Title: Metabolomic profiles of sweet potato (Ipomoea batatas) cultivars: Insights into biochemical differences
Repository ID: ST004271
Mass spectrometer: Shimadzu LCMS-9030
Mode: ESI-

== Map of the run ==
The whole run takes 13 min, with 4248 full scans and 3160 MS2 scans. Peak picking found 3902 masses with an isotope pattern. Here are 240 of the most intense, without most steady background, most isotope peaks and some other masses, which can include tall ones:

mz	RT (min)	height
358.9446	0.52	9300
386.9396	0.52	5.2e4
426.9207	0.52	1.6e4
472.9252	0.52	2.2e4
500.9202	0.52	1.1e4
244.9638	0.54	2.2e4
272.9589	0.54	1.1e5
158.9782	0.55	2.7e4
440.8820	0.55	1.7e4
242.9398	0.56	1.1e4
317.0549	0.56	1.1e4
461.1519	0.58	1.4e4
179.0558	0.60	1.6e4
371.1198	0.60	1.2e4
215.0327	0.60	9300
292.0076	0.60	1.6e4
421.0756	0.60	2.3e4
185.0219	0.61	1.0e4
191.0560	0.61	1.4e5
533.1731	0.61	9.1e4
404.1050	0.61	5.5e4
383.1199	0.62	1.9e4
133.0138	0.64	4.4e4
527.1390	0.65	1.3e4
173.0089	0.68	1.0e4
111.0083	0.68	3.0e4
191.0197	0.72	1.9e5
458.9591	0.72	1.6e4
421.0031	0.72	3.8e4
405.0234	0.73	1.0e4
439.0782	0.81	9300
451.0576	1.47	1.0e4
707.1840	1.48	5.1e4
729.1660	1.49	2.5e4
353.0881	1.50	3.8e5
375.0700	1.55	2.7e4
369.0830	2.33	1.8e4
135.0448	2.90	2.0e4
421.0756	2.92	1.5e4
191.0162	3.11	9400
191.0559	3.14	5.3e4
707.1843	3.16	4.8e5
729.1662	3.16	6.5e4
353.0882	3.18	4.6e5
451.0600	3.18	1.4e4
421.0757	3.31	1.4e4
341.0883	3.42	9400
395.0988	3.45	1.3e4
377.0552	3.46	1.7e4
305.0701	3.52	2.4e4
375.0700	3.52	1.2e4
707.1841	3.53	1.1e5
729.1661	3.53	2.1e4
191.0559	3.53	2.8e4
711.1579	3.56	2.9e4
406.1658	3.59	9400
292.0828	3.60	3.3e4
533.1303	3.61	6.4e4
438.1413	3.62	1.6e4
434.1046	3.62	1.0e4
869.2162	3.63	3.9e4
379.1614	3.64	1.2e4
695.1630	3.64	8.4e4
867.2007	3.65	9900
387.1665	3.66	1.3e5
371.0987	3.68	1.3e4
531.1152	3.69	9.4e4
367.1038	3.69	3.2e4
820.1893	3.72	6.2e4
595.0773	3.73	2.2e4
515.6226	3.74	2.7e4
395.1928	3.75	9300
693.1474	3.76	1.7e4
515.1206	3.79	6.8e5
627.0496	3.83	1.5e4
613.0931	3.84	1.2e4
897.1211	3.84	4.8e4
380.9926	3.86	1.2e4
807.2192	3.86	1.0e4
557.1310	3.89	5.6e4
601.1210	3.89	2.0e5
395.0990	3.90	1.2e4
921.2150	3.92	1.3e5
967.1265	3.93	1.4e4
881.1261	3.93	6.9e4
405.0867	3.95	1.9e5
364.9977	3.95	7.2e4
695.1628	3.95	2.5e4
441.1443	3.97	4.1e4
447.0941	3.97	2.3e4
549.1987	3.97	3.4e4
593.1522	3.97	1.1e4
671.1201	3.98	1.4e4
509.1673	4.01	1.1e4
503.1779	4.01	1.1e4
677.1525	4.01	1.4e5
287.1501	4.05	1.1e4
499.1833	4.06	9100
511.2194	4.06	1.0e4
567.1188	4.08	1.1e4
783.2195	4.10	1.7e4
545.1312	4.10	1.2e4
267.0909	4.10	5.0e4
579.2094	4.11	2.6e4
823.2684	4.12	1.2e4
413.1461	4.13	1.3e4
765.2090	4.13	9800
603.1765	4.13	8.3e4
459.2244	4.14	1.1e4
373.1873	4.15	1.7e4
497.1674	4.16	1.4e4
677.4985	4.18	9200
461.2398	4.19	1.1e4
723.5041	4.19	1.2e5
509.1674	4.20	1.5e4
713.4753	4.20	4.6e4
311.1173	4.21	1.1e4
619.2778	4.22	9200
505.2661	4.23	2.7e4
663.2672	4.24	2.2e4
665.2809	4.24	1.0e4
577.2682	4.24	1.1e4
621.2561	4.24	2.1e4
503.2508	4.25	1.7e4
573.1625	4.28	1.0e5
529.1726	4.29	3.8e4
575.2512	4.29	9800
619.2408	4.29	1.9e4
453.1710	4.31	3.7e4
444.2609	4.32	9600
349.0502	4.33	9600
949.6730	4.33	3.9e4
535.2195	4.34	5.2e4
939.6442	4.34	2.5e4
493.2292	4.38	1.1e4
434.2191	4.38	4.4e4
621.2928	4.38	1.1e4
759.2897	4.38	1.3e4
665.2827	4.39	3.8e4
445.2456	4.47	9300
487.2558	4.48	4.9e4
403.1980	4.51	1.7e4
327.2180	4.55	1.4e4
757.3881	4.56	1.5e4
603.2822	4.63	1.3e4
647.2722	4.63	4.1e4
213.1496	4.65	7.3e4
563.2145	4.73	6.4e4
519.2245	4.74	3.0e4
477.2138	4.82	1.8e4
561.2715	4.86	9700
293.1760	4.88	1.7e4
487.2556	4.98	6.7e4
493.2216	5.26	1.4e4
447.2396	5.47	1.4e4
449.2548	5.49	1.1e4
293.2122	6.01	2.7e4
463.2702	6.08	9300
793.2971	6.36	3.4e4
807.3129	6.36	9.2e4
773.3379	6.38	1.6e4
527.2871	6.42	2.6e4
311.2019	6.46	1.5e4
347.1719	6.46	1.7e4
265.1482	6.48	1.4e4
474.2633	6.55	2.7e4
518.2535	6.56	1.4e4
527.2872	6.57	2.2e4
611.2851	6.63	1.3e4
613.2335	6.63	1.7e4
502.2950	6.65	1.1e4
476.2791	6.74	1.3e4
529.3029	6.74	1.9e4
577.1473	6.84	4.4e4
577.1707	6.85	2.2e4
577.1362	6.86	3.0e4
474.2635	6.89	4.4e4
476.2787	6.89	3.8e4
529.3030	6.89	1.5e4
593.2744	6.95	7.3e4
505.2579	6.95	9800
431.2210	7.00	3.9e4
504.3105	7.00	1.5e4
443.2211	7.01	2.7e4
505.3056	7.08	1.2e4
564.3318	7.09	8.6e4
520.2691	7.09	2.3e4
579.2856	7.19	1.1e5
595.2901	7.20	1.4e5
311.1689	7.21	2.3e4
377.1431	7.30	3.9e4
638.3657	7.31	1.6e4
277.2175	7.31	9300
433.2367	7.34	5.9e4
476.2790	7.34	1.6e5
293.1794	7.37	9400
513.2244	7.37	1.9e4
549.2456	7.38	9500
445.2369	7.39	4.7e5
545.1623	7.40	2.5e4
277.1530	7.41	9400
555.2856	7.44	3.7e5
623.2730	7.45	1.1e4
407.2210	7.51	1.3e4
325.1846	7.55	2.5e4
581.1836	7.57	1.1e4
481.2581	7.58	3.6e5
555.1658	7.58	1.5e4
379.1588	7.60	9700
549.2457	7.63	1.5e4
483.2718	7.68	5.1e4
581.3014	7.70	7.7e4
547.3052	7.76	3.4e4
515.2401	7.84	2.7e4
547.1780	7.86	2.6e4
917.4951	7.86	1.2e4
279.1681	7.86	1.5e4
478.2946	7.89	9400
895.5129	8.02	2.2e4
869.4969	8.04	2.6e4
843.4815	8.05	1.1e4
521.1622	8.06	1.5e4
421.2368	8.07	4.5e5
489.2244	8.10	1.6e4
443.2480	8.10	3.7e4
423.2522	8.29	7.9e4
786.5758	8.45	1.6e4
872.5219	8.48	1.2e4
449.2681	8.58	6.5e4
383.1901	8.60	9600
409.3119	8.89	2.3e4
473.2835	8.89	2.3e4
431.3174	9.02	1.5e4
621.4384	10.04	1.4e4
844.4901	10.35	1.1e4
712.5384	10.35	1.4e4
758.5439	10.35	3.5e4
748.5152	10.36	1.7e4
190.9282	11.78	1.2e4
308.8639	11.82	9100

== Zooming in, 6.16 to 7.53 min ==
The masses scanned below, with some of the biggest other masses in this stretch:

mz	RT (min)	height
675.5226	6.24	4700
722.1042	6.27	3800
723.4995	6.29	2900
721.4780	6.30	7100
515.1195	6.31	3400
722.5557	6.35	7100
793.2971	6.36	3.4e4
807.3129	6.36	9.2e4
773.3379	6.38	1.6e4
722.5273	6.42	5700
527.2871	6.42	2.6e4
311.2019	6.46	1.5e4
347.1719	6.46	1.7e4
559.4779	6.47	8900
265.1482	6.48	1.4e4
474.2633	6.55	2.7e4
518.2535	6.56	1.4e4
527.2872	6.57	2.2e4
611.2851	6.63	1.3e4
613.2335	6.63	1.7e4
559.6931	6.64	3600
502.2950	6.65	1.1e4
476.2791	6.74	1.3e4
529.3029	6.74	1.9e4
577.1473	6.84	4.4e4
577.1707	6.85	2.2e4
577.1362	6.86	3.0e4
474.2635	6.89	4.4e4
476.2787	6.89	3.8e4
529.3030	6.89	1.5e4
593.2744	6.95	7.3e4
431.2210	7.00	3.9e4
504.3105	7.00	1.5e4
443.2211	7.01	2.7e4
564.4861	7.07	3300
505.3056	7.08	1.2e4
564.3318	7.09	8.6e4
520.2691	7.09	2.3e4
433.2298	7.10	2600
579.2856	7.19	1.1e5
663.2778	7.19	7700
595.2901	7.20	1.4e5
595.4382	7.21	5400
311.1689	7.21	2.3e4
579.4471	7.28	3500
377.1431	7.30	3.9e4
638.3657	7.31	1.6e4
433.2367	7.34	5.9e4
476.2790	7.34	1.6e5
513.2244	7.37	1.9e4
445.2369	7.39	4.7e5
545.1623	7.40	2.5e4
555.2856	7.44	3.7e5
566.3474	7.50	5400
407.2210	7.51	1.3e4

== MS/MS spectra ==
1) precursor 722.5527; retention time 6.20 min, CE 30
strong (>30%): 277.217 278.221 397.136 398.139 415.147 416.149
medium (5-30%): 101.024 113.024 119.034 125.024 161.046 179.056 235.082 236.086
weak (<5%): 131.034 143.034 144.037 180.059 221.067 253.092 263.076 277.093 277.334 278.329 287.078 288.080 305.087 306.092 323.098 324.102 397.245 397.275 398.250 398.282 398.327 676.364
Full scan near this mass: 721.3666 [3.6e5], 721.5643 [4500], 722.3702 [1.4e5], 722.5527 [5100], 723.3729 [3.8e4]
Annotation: Low-mass fragments fit 113.024 C5H5O3-, 101.024 C4H5O3-. The spectrum may be mixed.

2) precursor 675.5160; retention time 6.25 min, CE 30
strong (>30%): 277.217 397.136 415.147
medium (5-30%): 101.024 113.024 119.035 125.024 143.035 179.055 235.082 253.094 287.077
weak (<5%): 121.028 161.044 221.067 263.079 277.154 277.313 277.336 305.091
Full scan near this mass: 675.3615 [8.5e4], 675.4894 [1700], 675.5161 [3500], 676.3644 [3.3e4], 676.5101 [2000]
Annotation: Low-mass fragments fit 113.024 C5H5O3-, 101.024 C4H5O3-. The spectrum may be mixed.

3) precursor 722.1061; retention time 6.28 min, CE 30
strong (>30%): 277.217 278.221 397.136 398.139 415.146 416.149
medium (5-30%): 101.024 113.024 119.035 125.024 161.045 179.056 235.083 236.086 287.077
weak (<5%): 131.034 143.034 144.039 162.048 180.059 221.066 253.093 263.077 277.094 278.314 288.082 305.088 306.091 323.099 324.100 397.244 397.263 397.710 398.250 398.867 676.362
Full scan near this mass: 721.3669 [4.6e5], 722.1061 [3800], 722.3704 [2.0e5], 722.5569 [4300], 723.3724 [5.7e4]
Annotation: Low-mass fragments fit 113.024 C5H5O3-, 101.024 C4H5O3-. The spectrum may be mixed.

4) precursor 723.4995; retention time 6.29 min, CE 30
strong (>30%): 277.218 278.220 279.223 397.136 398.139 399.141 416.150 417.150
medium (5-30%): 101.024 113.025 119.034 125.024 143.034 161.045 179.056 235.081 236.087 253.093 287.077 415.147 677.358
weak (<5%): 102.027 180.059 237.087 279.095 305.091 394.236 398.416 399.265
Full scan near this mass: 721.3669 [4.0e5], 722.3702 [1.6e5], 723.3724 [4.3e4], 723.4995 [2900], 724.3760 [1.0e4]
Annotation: Low-mass fragments fit 113.025 C5H5O3-, 101.024 C4H5O3-. The spectrum may be mixed.

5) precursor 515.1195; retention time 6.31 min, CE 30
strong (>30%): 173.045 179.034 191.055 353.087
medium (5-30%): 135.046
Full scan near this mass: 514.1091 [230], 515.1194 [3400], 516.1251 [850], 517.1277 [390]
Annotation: [M-H]- of C25H24O12, probably 3,4-di-O-caffeoylquinic acid, O=C(C=Cc1ccc(O)c(O)c1)OC1CC(O)(C(=O)O)CC(O)C1OC(=O)C=Cc1ccc(O)c(O)c1.
Structure candidates for C25H24O12 [M-H]-, most likely first:
3,4-di-O-caffeoylquinic acid, O=C(C=Cc1ccc(O)c(O)c1)OC1CC(O)(C(=O)O)CC(O)C1OC(=O)C=Cc1ccc(O)c(O)c1, p=70%
Isochlorogenic acid A, O=C(C=Cc1ccc(O)c(O)c1)OC1CC(O)(C(=O)O)CC(OC(=O)C=Cc2ccc(O)c(O)c2)C1O, p=5%
other, p=25%
Peaks:
135.046 C8H7O2- from *C=Cc1ccc(O)c(O)c1
173.045 C7H9O5-
179.034 C9H7O4- caffeate
191.055 C7H11O6- quinate
353.087 C16H17O9-

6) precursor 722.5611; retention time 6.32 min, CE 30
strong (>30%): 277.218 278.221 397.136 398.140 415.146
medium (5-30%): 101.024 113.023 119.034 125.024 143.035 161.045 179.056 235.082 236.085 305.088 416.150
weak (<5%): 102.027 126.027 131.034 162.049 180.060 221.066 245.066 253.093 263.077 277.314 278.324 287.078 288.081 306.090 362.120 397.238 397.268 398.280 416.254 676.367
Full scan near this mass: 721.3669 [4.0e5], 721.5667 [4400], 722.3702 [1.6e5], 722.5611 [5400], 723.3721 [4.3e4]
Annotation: Reads as multiply charged ion. Another ion of the same compound would help confirm this. The spectrum may be mixed.

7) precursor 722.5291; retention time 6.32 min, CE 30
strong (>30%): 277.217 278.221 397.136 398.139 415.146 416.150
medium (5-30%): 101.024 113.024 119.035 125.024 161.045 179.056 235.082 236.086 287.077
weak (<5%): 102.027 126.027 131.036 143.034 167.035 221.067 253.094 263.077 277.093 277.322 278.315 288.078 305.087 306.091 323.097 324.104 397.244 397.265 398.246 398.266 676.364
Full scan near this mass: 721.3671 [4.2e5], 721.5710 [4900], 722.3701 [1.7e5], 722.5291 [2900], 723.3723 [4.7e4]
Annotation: Low-mass fragments fit 113.024 C5H5O3-, 101.024 C4H5O3-. The spectrum may be mixed.

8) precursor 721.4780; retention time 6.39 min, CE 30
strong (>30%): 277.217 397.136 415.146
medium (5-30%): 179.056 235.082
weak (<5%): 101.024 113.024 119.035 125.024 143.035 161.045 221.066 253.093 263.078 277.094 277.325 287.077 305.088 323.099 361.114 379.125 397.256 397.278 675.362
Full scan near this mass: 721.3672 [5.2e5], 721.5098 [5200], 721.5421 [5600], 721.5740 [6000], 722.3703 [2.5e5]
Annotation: Candidate ion formulas, none certain: C36H70N2O10P- 0.21. The spectrum may be mixed.

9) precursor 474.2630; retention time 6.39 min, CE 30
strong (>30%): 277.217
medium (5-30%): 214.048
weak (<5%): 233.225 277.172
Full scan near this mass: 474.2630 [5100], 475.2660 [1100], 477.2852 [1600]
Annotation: Likely the lipid LPE 18:3 (C23H42NO7P, [M-H]-).
Peaks:
214.048 C5H13NO6P-
277.217 C18H29O2-

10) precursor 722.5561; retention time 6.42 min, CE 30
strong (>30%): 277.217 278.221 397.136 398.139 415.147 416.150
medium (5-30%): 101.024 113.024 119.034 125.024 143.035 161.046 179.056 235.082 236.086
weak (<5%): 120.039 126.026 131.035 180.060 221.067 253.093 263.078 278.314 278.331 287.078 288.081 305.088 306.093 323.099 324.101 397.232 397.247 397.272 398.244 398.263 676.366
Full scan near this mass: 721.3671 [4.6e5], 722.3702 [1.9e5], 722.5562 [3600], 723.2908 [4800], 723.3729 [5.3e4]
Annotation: Reads as multiply charged ion. Another ion of the same compound would help confirm this. The spectrum may be mixed.

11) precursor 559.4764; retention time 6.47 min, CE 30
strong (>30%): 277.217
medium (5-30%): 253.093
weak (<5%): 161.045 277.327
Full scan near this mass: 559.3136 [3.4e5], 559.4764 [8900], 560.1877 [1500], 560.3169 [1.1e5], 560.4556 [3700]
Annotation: Tentatively CCC=CCC=CCC=CCCCCCCCC(=O)OC(CCCCCCCC)CCCCCCCCC(=O)O or a related isomer (C36H64O4, [M-H]-). Likely class: Fatty Acyls. The spectrum may be mixed.
Peaks:
277.217 C18H29O2-

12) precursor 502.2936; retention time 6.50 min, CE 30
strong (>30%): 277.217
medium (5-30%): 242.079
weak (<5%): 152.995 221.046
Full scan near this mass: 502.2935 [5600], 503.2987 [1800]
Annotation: Ion formula probably C25H45NO7P-.
Structure candidates for C25H46NO7P [M-H]-, most likely first:
CCC=CCC=CCC=CCCCCCCCC(=O)OCC(O)COP(=O)(O)OCCN(C)C, p=35%
other, p=65%
Peaks:
242.079 C7H17NO6P-
277.217 C18H29O2-

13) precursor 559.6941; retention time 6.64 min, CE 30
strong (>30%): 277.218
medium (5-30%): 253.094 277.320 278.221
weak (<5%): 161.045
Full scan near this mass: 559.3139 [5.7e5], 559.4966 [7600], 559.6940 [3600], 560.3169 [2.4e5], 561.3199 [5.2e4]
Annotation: Reads as multiply charged ion. Another ion of the same compound would help confirm this. The spectrum may be mixed.

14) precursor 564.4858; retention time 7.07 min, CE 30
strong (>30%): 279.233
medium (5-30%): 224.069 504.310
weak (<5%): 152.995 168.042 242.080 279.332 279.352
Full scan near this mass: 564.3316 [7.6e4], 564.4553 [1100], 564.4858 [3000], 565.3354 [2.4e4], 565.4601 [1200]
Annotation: Candidate ion formulas, none certain: C31H66NO7- 0.34. The spectrum may be mixed.

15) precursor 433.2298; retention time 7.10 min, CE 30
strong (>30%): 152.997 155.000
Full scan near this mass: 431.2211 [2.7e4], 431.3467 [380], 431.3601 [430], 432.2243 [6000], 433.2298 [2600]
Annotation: Ion formula probably C21H36O7P-. What was isolated is the M+2 isotope of that ion.

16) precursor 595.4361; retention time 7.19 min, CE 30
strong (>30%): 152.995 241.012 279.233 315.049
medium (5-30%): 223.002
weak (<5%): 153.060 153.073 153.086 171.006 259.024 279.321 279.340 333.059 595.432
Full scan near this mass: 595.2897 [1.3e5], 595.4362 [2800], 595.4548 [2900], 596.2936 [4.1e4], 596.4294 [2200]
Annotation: Candidate ion formulas, none certain: C31H64O8P- 0.90. Top candidate: [M-H]- of C31H65O8P. If C31H64O8P-: assigned ions: 279.233 C18H31O2-, 171.006 C3H8O6P-, 152.995 C3H6O5P-. The spectrum may be mixed.

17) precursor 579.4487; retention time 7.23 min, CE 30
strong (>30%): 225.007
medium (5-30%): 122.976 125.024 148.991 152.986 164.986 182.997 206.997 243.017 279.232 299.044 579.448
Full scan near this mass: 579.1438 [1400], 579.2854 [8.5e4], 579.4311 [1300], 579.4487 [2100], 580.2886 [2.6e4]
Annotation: Low-mass fragments fit 125.024 C6H5O3-. Candidate ion formulas, none certain: C30H64N2O6P- 0.11. The spectrum may be mixed.

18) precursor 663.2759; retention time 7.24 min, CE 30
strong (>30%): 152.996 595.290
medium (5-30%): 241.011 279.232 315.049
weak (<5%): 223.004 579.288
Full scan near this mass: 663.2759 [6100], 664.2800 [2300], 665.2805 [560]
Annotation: Likely the lipid LPI 18:2 (C27H49O12P, [M-H+HCOONa]-). Another ion of the same compound would help confirm this.
Peaks:
279.232 C18H31O2-
595.290 C27H48O12P- loss of CHNaO2

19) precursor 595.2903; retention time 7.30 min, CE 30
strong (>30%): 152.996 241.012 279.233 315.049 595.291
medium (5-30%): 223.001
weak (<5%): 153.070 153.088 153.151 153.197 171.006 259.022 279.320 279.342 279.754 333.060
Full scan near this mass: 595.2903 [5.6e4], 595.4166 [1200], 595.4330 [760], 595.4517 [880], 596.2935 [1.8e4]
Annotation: Comes out with scan 18, and the two masses fit one molecule, C27H49O12P, as [M-H+HCOONa]- there and [M-H]- here. Fragments are those of a lysophosphatidylinositol. Mass fits LPI 18:2, C27H49O12P, as [M-H]-. Double-bond position and branching are not determined.
Peaks:
152.996 C3H6O5P-
153.070 C12H9-
223.001 C6H8O7P-
241.012 C6H10O8P-
279.233 C18H31O2-
595.291 C27H48O12P- (precursor)

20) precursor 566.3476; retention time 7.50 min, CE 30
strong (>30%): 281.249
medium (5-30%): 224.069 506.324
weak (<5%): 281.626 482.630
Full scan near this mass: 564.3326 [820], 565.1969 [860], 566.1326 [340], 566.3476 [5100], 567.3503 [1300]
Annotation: Likely formula C26H52NO7P ([M+HCOO]-, ion C27H53NO9P-). Likely class: Glycerophospholipids.
Peaks:
224.069 C7H15NO5P-
281.249 C18H33O2-
506.324 C25H49NO7P- loss of C2H4O2

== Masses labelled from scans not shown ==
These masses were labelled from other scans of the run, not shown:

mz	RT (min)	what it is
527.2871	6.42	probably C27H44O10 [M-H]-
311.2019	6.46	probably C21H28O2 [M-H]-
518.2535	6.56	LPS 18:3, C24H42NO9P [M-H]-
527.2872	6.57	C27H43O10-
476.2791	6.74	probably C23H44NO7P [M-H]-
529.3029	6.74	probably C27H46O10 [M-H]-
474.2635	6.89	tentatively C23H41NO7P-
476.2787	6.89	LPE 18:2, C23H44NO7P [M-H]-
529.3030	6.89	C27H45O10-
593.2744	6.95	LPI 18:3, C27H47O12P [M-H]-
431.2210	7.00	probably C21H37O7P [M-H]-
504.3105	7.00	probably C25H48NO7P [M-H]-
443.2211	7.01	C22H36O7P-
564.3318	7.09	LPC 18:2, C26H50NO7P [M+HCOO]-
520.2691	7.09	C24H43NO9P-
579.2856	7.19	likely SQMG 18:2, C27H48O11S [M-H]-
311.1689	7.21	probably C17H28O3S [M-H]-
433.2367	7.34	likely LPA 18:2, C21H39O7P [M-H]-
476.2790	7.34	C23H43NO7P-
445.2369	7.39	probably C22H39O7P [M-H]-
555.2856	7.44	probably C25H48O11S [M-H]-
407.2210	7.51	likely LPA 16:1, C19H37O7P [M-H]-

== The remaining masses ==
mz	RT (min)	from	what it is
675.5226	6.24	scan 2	no label
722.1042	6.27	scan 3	no label
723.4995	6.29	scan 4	no label
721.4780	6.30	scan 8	no label
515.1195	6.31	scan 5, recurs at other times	likely 3,4-di-O-caffeoylquinic acid, C25H24O12 [M-H]- (perhaps background, or a peak's tail)
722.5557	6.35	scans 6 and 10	probably a multiply charged ion
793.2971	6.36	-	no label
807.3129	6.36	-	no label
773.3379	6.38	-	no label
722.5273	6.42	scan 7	no label
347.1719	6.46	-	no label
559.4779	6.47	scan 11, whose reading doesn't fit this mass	no label
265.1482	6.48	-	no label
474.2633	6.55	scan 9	likely LPE 18:3, C23H42NO7P [M-H]-
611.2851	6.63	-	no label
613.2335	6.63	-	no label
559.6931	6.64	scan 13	probably a multiply charged ion
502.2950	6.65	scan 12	tentatively C25H45NO7P-
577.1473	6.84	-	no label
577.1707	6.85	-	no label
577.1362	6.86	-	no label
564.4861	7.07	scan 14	no label
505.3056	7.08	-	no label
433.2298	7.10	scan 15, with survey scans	probably an isotope peak of 431.2210
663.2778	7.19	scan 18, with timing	probably [M-H+HCOONa]- of the molecule that gives 595.2901 (LPI 18:2)
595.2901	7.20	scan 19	LPI 18:2, C27H49O12P [M-H]-
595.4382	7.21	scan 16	no label
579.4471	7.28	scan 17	no label
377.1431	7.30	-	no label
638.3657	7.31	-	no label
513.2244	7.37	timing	probably [M-H+HCOONa]- of the molecule that gives 445.2369 (C22H39O7P)
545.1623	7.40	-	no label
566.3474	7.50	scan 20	probably C26H52NO7P [M+HCOO]-

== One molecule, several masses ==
- At 7.20 min, 2 masses probably come from one molecule, LPI 18:2 (C27H49O12P): 595.2901 [M-H]- and 663.2778 [M-H+HCOONa]-.
- At 7.39 min, 2 masses probably come from one molecule, C22H39O7P: 445.2369 [M-H]- and 513.2244 [M-H+HCOONa]-.